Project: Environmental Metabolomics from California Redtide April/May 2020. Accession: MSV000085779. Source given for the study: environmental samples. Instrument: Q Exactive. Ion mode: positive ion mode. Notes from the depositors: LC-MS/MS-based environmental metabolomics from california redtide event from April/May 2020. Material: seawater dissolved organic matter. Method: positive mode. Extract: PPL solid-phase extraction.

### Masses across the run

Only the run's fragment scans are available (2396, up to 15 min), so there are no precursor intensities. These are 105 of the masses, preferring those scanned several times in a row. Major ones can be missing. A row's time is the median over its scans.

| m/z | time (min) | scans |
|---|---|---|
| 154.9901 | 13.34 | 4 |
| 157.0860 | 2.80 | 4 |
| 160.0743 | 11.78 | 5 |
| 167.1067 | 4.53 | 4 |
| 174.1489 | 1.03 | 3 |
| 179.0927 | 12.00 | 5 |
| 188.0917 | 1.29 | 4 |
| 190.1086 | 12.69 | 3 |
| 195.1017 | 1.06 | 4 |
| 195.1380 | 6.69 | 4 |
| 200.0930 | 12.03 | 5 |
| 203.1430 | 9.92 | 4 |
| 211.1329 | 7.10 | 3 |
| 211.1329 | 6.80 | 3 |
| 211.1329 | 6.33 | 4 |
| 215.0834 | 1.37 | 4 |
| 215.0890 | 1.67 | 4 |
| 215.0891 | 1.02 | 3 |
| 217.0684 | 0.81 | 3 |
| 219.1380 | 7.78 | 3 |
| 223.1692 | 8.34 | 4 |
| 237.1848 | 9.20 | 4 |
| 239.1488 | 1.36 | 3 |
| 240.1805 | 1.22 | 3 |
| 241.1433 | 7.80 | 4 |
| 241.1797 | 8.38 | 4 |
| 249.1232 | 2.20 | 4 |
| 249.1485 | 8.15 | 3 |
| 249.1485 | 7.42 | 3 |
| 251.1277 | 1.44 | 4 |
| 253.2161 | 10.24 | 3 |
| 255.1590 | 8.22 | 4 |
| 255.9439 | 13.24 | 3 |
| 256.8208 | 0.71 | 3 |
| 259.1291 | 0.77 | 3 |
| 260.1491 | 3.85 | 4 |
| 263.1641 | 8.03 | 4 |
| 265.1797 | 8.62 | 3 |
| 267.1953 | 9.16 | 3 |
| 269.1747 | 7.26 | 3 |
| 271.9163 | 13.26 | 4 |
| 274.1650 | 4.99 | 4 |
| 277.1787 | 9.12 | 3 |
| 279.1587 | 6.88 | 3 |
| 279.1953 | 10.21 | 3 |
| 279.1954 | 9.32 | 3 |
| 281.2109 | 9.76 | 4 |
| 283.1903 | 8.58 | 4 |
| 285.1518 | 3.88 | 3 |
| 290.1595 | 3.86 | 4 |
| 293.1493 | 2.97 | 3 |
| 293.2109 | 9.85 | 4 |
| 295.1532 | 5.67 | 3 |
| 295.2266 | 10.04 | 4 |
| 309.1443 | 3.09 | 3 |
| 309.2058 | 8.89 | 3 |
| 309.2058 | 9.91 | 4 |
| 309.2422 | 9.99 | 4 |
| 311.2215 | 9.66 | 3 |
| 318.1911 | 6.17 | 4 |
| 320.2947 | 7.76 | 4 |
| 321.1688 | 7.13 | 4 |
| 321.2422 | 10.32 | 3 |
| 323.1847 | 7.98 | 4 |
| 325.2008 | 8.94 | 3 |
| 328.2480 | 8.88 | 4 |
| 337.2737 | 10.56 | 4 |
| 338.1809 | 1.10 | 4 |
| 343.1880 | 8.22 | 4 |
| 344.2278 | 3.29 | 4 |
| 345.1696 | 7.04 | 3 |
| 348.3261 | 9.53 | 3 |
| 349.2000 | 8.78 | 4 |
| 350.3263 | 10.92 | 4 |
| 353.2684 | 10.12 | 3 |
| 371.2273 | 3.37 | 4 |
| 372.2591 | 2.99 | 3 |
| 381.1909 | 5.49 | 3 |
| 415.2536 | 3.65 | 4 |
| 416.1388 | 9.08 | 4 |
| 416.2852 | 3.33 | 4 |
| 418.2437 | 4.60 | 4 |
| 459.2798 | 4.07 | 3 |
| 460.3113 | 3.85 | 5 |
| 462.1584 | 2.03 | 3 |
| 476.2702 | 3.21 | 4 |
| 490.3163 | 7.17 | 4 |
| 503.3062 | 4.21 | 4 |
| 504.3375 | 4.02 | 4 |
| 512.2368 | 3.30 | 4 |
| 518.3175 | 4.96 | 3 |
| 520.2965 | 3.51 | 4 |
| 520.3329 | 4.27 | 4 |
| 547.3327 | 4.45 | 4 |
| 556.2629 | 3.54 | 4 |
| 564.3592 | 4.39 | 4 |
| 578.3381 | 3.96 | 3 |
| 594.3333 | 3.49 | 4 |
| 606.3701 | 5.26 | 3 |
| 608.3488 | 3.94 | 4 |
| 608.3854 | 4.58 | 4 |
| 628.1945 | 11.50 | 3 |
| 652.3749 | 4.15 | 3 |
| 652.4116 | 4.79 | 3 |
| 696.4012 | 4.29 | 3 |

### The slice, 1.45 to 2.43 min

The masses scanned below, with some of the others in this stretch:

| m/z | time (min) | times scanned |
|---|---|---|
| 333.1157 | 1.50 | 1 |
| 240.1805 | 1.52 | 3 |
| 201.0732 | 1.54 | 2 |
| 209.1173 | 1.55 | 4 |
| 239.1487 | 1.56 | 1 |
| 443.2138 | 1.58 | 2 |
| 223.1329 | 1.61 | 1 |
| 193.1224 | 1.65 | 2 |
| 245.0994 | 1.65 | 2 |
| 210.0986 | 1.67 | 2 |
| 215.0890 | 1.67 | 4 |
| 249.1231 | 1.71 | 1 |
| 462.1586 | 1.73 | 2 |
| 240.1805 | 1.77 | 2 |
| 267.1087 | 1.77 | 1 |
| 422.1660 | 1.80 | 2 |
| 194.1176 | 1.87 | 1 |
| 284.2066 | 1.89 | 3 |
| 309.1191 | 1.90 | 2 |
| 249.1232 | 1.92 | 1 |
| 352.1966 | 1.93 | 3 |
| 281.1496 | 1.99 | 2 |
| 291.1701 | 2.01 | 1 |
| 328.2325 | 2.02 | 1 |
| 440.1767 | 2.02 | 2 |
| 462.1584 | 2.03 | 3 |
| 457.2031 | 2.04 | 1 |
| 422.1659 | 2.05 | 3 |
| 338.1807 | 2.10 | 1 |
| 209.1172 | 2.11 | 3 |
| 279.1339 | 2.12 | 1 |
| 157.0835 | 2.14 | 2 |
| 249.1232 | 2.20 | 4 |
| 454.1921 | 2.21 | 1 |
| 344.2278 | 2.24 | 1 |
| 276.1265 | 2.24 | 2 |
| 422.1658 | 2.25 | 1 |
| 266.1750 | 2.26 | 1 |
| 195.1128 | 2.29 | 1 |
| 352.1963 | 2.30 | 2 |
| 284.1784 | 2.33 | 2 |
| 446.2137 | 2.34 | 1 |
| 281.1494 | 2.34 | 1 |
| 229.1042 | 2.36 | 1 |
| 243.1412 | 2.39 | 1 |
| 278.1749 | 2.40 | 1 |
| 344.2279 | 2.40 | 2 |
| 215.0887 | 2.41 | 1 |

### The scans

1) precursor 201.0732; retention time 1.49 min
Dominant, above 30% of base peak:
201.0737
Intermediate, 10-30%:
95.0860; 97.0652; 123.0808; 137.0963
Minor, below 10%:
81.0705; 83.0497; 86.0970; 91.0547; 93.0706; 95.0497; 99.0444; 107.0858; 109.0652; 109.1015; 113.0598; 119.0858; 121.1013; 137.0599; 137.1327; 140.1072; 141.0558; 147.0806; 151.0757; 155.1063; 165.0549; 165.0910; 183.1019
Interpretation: Low-mass fragments fit 91.0547 C7H7+. Possible markers: 91.0547 (benzyl or tropylium).

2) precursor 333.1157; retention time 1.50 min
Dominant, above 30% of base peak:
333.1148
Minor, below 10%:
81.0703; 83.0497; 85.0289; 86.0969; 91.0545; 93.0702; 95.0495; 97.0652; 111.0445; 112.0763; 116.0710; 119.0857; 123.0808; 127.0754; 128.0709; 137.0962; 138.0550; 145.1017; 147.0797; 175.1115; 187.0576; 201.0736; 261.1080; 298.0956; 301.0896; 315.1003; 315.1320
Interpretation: Losses from the precursor: CH4O to 301.0896, C5H8O4 to 201.0736, C6H10O4 to 187.0576. Low-mass fragments fit 128.0709 C6H10NO2+, 127.0754 C7H11O2+, 119.0857 C9H11+, 116.0710 C5H10NO2+, 112.0763 C6H10NO+, 111.0445 C6H7O2+, 97.0652 C6H9O+, 95.0495 C6H7O+, 93.0702 C7H9+, 91.0545 C7H7+, 86.0969 C5H12N+, 85.0289 C4H5O2+, 83.0497 C5H7O+, 81.0703 C6H9+.

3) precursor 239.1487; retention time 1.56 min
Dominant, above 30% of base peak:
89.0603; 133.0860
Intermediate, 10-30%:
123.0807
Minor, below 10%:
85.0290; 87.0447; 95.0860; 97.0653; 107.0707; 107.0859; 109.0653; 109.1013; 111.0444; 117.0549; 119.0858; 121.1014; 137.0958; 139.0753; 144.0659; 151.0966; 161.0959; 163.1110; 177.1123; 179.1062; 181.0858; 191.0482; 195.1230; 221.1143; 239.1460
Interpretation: Tentatively pentaethylene glycol, OCCOCCOCCOCCOCCO (C10H22O6, [M+H]+).
Assigned peaks: m/z 117.0549 C5H9O3+; m/z 89.0603 C4H9O2+
Structure candidates for C10H22O6 [M+H]+, most likely first: pentaethylene glycol, OCCOCCOCCOCCOCCO: 0.60; none of these: 0.40

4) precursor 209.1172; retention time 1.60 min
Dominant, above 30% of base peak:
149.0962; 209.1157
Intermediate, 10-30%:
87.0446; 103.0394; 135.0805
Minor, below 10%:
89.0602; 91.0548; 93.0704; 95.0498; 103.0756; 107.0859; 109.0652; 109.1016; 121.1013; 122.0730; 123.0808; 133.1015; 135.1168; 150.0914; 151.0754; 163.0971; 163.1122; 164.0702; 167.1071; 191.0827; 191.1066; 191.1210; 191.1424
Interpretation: Losses from the precursor: C2H4O2 to 149.0962. Low-mass fragments fit 163.1122 C11H15O+, 109.1016 C8H13+, 109.0652 C7H9O+, 107.0859 C8H11+, 103.0756 C5H11O2+, 103.0394 C4H7O3+, 95.0498 C6H7O+, 93.0704 C7H9+, 91.0548 C7H7+, 89.0602 C4H9O2+, 87.0446 C4H7O2+.

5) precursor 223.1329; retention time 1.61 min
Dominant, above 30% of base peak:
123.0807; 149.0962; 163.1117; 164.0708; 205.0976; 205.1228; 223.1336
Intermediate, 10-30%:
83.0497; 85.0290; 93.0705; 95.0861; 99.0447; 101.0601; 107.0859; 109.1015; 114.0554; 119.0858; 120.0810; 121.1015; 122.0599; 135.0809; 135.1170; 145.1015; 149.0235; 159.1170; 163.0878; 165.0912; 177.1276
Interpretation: Losses from the precursor: H2O to 205.1228, CH2O2 to 177.1276, C2H4O2 to 163.1117, CH2O2 + H2O to 159.1170. Low-mass fragments fit 159.1170 C12H15+, 149.0962 C10H13O+, 135.1170 C10H15+, 119.0858 C9H11+, 109.1015 C8H13+, 107.0859 C8H11+, 101.0601 C5H9O2+, 99.0447 C5H7O2+, 95.0861 C7H11+, 93.0705 C7H9+, 85.0290 C4H5O2+, 83.0497 C5H7O+.

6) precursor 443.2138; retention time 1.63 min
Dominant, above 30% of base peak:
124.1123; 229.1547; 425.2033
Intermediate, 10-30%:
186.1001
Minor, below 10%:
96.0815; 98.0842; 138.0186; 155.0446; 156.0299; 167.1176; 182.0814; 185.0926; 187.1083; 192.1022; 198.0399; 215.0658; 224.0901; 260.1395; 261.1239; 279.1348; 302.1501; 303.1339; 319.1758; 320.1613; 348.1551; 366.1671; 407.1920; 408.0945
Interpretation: Low-mass fragments fit 138.0186 C6H4NO3+, 124.1123 C8H14N+.

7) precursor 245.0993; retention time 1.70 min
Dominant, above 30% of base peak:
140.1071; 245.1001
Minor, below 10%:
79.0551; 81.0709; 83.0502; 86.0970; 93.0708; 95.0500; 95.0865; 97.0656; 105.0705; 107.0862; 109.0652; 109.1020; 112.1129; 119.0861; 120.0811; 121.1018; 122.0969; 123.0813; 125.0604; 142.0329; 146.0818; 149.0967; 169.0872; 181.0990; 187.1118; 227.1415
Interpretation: Low-mass fragments fit 140.1071 C8H14NO+, 122.0969 C8H12N+, 120.0811 C8H10N+, 109.0652 C7H9O+.

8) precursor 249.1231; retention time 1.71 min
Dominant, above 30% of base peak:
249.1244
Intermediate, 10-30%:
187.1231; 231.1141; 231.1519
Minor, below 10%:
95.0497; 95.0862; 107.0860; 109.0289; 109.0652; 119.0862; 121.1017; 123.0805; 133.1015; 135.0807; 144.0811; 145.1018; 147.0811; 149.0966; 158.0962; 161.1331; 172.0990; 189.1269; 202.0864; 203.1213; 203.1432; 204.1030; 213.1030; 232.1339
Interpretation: C13H17N2O3+; most likely C13H16N2O3 as [M+H]+. No structure assigned.
Assigned peaks: m/z 249.1244 C13H17N2O3+ precursor; m/z 231.1141 C13H15N2O2+; m/z 213.1030 C13H13N2O+; m/z 204.1030 C12H14NO2+; m/z 202.0864 C12H12NO2+; m/z 187.1231 C12H15N2+; m/z 161.1331 C12H17+; m/z 158.0962 C11H12N+; m/z 149.0966 C10H13O+; m/z 147.0811 C10H11O+; m/z 144.0811 C10H10N+; m/z 119.0862 C9H11+; m/z 109.0652 C7H9O+; m/z 109.0289 C6H5O2+; m/z 107.0860 C8H11+; m/z 95.0862 C7H11+; m/z 95.0497 C6H7O+

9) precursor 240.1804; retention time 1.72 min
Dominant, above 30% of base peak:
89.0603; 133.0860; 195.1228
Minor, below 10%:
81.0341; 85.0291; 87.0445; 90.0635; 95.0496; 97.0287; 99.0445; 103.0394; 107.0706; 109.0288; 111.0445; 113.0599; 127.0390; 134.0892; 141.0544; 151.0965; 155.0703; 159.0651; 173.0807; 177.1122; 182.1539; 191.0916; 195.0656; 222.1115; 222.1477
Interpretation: [M+NH4]+ of C10H22O5, probably 3,6,9,12-Tetraoxatetradecan-1-ol, CCOCCOCCOCCOCCO. Class: Organooxygen compounds.
Assigned peaks: m/z 195.1228 C8H19O5+; m/z 177.1122 C8H17O4+; m/z 151.0965 C6H15O4+ (*OCCOCCOCCO); m/z 107.0706 C4H11O3+ (*OCCOCCO); m/z 99.0445 C5H7O2+; m/z 89.0603 C4H9O2+
Structure candidates for C10H22O5 [M+NH4]+, most likely first: 3,6,9,12-Tetraoxatetradecan-1-ol, CCOCCOCCOCCOCCO: 0.71; none of these: 0.29

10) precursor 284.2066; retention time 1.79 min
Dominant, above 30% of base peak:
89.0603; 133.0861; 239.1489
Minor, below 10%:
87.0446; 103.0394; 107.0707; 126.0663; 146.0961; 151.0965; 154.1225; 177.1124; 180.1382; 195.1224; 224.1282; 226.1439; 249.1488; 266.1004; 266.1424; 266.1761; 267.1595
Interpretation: Tentatively 3,6,9,12,15-Pentaoxaheptadecan-1-ol, CCOCCOCCOCCOCCOCCO (C12H26O6, [M+NH4]+). Class: Organooxygen compounds.
Assigned peaks: m/z 239.1489 C10H23O6+; m/z 151.0965 C6H15O4+; m/z 89.0603 C4H9O2+
Structure candidates for C12H26O6 [M+NH4]+, most likely first: 3,6,9,12,15-Pentaoxaheptadecan-1-ol, CCOCCOCCOCCOCCOCCO: 0.54; none of these: 0.46

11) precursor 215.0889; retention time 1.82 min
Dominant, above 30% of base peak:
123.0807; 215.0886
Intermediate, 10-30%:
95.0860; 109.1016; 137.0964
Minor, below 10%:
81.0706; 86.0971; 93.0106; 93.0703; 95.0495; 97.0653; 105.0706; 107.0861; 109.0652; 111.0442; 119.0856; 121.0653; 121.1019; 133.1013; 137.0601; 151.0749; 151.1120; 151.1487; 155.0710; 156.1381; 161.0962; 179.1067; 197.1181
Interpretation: Low-mass fragments fit 105.0706 C8H9+.

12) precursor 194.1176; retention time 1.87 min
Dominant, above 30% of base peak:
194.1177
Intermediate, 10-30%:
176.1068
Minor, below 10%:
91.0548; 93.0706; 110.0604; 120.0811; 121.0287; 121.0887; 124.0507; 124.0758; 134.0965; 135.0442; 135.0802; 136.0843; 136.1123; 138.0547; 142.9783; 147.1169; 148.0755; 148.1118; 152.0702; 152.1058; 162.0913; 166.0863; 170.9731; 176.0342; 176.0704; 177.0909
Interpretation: C11H16NO2+; most likely C11H15NO2 as [M+H]+. No structure assigned.
Assigned peaks: m/z 194.1177 C11H16NO2+ precursor; m/z 177.0909 C11H13O2+; m/z 176.1068 C11H14NO+; m/z 166.0863 C9H12NO2+; m/z 162.0913 C10H12NO+; m/z 152.0702 C8H10NO2+; m/z 148.1118 C10H14N+; m/z 148.0755 C9H10NO+; m/z 138.0547 C7H8NO2+; m/z 136.1123 C9H14N+; m/z 135.0442 C8H7O2+; m/z 134.0965 C9H12N+; m/z 124.0758 C7H10NO+; m/z 121.0287 C7H5O2+; m/z 120.0811 C8H10N+; m/z 110.0604 C6H8NO+; m/z 93.0706 C7H9+; m/z 91.0548 C7H7+

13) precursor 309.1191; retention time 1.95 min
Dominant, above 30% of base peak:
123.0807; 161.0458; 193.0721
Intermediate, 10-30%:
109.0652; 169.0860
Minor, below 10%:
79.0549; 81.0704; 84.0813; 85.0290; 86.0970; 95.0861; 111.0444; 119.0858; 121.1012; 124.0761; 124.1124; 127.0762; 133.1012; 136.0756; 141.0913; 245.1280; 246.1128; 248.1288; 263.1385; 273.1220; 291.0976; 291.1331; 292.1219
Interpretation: C13H17N4O5+; most likely C13H16N4O5 as [M+H]+. No structure assigned.
Assigned peaks: m/z 193.0721 C8H9N4O2+; m/z 169.0860 C9H13O3+; m/z 109.0652 C7H9O+
Structure candidates for C13H16N4O5 [M+H]+, most likely first: COC(=O)c1cn(C2CC(O)C(CO)O2)c2ncnc(N)c12 (in silico): 0.11; none of these: 0.89

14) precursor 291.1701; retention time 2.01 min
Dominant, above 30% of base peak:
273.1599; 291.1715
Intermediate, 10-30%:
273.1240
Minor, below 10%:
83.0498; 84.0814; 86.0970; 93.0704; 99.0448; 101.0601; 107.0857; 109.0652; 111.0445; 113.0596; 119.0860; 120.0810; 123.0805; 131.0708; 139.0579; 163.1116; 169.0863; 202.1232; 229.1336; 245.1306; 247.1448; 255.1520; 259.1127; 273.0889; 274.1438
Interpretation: Tentative composition C16H23N2O3+.
Assigned peaks: m/z 291.1715 C16H23N2O3+ precursor; m/z 273.1599 C16H21N2O2+; m/z 99.0448 C5H7O2+
Structure candidates for C16H22N2O3 [M+H]+, most likely first: Procaterol, CCC(NC(C)C)C(O)c1ccc(O)c2nc(O)ccc12: 0.25; none of these: 0.75

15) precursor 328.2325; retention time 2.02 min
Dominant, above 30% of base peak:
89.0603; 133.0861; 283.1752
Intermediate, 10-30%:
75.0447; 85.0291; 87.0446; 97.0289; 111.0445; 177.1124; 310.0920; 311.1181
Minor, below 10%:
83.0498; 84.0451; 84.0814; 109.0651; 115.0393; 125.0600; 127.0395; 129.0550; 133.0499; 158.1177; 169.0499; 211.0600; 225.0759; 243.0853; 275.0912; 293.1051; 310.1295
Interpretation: C14H34NO7+; most likely C14H30O7 as [M+NH4]+. No structure assigned. This scan alone may not settle the call.
Assigned peaks: m/z 283.1752 C12H27O7+; m/z 177.1124 C8H17O4+; m/z 158.1177 C8H16NO2+; m/z 133.0499 C5H9O4+; m/z 129.0550 C6H9O3+; m/z 127.0395 C6H7O3+; m/z 125.0600 C7H9O2+; m/z 115.0393 C5H7O3+; m/z 111.0445 C6H7O2+; m/z 109.0651 C7H9O+; m/z 97.0289 C5H5O2+; m/z 89.0603 C4H9O2+; m/z 87.0446 C4H7O2+; m/z 85.0291 C4H5O2+; m/z 83.0498 C5H7O+; m/z 75.0447 C3H7O2+
Structure candidates for C14H30O7 [M+NH4]+, most likely first: CCOCCOCCOCCOCCOCCOCCO: 0.10; none of these: 0.90

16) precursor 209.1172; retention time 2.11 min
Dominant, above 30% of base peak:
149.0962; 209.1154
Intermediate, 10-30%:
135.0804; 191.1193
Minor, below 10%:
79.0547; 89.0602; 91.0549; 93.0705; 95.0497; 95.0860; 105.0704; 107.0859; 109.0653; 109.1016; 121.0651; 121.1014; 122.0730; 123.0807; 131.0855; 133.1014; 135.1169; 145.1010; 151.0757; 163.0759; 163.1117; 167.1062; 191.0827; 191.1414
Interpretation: Losses from the precursor: C2H4O2 to 149.0962. Candidate ion formulas, none certain: C12H17O3+ 0.87. Under C12H17O3+: assigned ions: 163.1117 C11H15O+, 151.0757 C9H11O2+, 149.0962 C10H13O+, 109.0653 C7H9O+, 107.0859 C8H11+, 93.0705 C7H9+. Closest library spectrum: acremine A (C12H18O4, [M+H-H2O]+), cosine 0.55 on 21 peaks; too weak to name it.

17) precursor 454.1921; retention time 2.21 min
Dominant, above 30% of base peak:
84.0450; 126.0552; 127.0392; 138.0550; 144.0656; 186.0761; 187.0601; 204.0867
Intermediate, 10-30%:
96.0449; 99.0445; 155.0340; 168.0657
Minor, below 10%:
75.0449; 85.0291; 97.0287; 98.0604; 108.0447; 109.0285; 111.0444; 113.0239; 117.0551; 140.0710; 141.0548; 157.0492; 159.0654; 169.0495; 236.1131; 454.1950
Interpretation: Ion formula C18H32NO12+; adduct and structure open.
Assigned peaks: m/z 454.1950 C18H32NO12+ precursor; m/z 236.1131 C9H18NO6+; m/z 204.0867 C8H14NO5+; m/z 187.0601 C8H11O5+; m/z 186.0761 C8H12NO4+; m/z 169.0495 C8H9O4+; m/z 168.0657 C8H10NO3+; m/z 159.0654 C7H11O4+; m/z 155.0340 C7H7O4+; m/z 144.0656 C6H10NO3+; m/z 138.0550 C7H8NO2+; m/z 127.0392 C6H7O3+; m/z 126.0552 C6H8NO2+; m/z 117.0551 C5H9O3+; m/z 111.0444 C6H7O2+; m/z 99.0445 C5H7O2+; m/z 98.0604 C5H8NO+; m/z 97.0287 C5H5O2+; m/z 96.0449 C5H6NO+; m/z 85.0291 C4H5O2+; m/z 84.0450 C4H6NO+

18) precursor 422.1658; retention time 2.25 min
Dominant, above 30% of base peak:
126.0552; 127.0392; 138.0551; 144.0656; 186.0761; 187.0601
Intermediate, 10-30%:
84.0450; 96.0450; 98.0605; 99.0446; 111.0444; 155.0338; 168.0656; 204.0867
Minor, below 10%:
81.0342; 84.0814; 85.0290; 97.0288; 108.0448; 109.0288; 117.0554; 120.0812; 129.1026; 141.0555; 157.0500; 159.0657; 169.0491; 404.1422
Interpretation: Ion formula C17H28NO11+; adduct and structure open.
Assigned peaks: m/z 204.0867 C8H14NO5+; m/z 187.0601 C8H11O5+; m/z 186.0761 C8H12NO4+; m/z 168.0656 C8H10NO3+; m/z 159.0657 C7H11O4+; m/z 157.0500 C7H9O4+; m/z 155.0338 C7H7O4+; m/z 144.0656 C6H10NO3+; m/z 141.0555 C7H9O3+; m/z 138.0551 C7H8NO2+; m/z 127.0392 C6H7O3+; m/z 126.0552 C6H8NO2+; m/z 120.0812 C8H10N+; m/z 117.0554 C5H9O3+; m/z 111.0444 C6H7O2+; m/z 108.0448 C6H6NO+; m/z 99.0446 C5H7O2+; m/z 98.0605 C5H8NO+; m/z 97.0288 C5H5O2+; m/z 96.0450 C5H6NO+; m/z 85.0290 C4H5O2+; m/z 84.0814 C5H10N+; m/z 84.0450 C4H6NO+; m/z 81.0342 C5H5O+

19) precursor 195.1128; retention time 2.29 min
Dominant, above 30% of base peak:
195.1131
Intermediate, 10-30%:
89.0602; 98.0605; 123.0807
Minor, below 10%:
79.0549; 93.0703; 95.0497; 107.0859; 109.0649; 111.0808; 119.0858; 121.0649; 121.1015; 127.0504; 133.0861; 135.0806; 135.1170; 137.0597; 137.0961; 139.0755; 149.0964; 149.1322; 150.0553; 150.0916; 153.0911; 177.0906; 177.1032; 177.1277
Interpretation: Ion formula C10H15N2O2+; adduct and structure open.
Assigned peaks: m/z 195.1131 C10H15N2O2+ precursor; m/z 177.1032 C10H13N2O+; m/z 153.0911 C9H13O2+; m/z 150.0916 C9H12NO+; m/z 150.0553 C8H8NO2+; m/z 139.0755 C8H11O2+; m/z 137.0597 C8H9O2+; m/z 127.0504 C5H7N2O2+; m/z 121.0649 C8H9O+; m/z 119.0858 C9H11+; m/z 111.0808 C7H11O+; m/z 109.0649 C7H9O+; m/z 107.0859 C8H11+; m/z 98.0605 C5H8NO+; m/z 95.0497 C6H7O+; m/z 93.0703 C7H9+; m/z 79.0549 C6H7+

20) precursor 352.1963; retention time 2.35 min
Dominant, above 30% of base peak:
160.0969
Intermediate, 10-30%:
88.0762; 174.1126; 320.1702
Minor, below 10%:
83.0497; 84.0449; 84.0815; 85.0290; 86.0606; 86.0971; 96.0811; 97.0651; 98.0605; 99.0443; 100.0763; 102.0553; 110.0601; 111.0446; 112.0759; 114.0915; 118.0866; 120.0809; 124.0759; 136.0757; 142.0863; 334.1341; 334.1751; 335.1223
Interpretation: C15H30NO8+; most likely C15H29NO8 as [M+H]+. No structure assigned. Class: Organooxygen compounds.
Assigned peaks: m/z 174.1126 C8H16NO3+; m/z 160.0969 C7H14NO3+; m/z 142.0863 C7H12NO2+; m/z 114.0915 C6H12NO+; m/z 98.0605 C5H8NO+; m/z 88.0762 C4H10NO+; m/z 85.0290 C4H5O2+

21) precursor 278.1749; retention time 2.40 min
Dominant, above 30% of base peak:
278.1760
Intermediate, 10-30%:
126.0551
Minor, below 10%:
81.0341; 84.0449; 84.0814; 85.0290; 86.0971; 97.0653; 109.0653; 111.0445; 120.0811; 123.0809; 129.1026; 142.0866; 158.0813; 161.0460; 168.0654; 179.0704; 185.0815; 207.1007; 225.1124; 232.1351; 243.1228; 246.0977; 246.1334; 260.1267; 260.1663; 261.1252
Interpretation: C16H24NO3+; most likely C16H23NO3 as [M+H]+. No structure assigned.
Assigned peaks: m/z 278.1760 C16H24NO3+ precursor; m/z 260.1663 C16H22NO2+; m/z 179.0704 C10H11O3+; m/z 168.0654 C8H10NO3+; m/z 158.0813 C7H12NO3+; m/z 142.0866 C7H12NO2+; m/z 126.0551 C6H8NO2+; m/z 120.0811 C8H10N+; m/z 111.0445 C6H7O2+; m/z 109.0653 C7H9O+; m/z 97.0653 C6H9O+; m/z 86.0971 C5H12N+; m/z 85.0290 C4H5O2+; m/z 84.0814 C5H10N+; m/z 84.0449 C4H6NO+; m/z 81.0341 C5H5O+

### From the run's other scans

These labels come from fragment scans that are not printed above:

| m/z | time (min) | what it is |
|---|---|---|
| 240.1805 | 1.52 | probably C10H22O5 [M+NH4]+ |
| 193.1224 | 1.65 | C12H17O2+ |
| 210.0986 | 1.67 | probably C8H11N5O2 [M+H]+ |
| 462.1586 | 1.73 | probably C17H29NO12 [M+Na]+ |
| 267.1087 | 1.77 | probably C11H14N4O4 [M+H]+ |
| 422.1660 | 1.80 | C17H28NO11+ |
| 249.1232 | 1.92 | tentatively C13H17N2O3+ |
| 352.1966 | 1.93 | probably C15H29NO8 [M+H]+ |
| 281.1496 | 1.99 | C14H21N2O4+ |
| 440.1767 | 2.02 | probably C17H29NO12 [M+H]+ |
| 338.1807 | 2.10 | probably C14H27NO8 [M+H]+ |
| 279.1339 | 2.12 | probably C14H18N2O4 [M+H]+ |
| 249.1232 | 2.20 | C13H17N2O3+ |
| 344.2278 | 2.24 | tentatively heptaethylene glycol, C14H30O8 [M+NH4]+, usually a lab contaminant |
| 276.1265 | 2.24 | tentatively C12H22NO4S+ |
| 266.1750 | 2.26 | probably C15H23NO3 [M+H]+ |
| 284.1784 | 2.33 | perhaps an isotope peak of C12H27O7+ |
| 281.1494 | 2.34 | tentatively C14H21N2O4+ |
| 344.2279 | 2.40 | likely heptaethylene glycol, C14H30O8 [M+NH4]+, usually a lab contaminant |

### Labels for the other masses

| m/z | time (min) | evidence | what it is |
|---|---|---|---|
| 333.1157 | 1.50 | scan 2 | no label |
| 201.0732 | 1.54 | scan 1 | no label |
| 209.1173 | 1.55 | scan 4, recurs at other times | no label (perhaps background, or a peak's tail) |
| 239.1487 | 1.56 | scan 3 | tentatively pentaethylene glycol, C10H22O6 [M+H]+, usually a lab contaminant |
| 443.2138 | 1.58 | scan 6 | no label |
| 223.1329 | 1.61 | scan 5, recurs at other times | no label (perhaps background, or a peak's tail) |
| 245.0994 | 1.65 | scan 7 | no label |
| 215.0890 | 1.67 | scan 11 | no label |
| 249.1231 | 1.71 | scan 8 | probably C13H16N2O3 [M+H]+ |
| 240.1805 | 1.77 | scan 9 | likely 3,6,9,12-Tetraoxatetradecan-1-ol, C10H22O5 [M+NH4]+, usually a lab contaminant |
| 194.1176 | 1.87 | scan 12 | probably C11H15NO2 [M+H]+ |
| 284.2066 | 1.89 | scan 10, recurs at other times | tentatively 3,6,9,12,15-Pentaoxaheptadecan-1-ol, C12H26O6 [M+NH4]+, usually a lab contaminant (perhaps background, or a peak's tail) |
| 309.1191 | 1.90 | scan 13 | probably C13H16N4O5 [M+H]+ |
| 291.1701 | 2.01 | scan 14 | tentatively C16H23N2O3+ |
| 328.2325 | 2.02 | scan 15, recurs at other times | probably C14H30O7 [M+NH4]+ (perhaps background, or a peak's tail) |
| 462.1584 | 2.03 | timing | probably [M+Na]+ of the molecule that gives 440.1767 (C17H29NO12) |
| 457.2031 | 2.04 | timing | probably [M+NH4]+ of the molecule that gives 440.1767 (C17H29NO12) |
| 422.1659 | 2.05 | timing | probably [M+H-H2O]+ of the molecule that gives 440.1767 (C17H29NO12) |
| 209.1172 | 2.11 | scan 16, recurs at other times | no label (perhaps background, or a peak's tail) |
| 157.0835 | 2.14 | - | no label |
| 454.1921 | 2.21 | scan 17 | C18H32NO12+ |
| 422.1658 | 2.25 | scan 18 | C17H28NO11+ |
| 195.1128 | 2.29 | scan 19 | C10H15N2O2+ |
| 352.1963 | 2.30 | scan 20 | probably C15H29NO8 [M+H]+ |
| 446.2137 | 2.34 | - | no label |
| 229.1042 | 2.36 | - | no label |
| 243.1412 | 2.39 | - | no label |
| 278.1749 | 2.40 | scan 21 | probably C16H23NO3 [M+H]+ |
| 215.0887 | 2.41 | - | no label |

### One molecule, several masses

- At 2.02 min, 4 masses probably come from one molecule, C17H29NO12: 440.1767 [M+H]+, 462.1584 [M+Na]+, 457.2031 [M+NH4]+ and 422.1659 [M+H-H2O]+.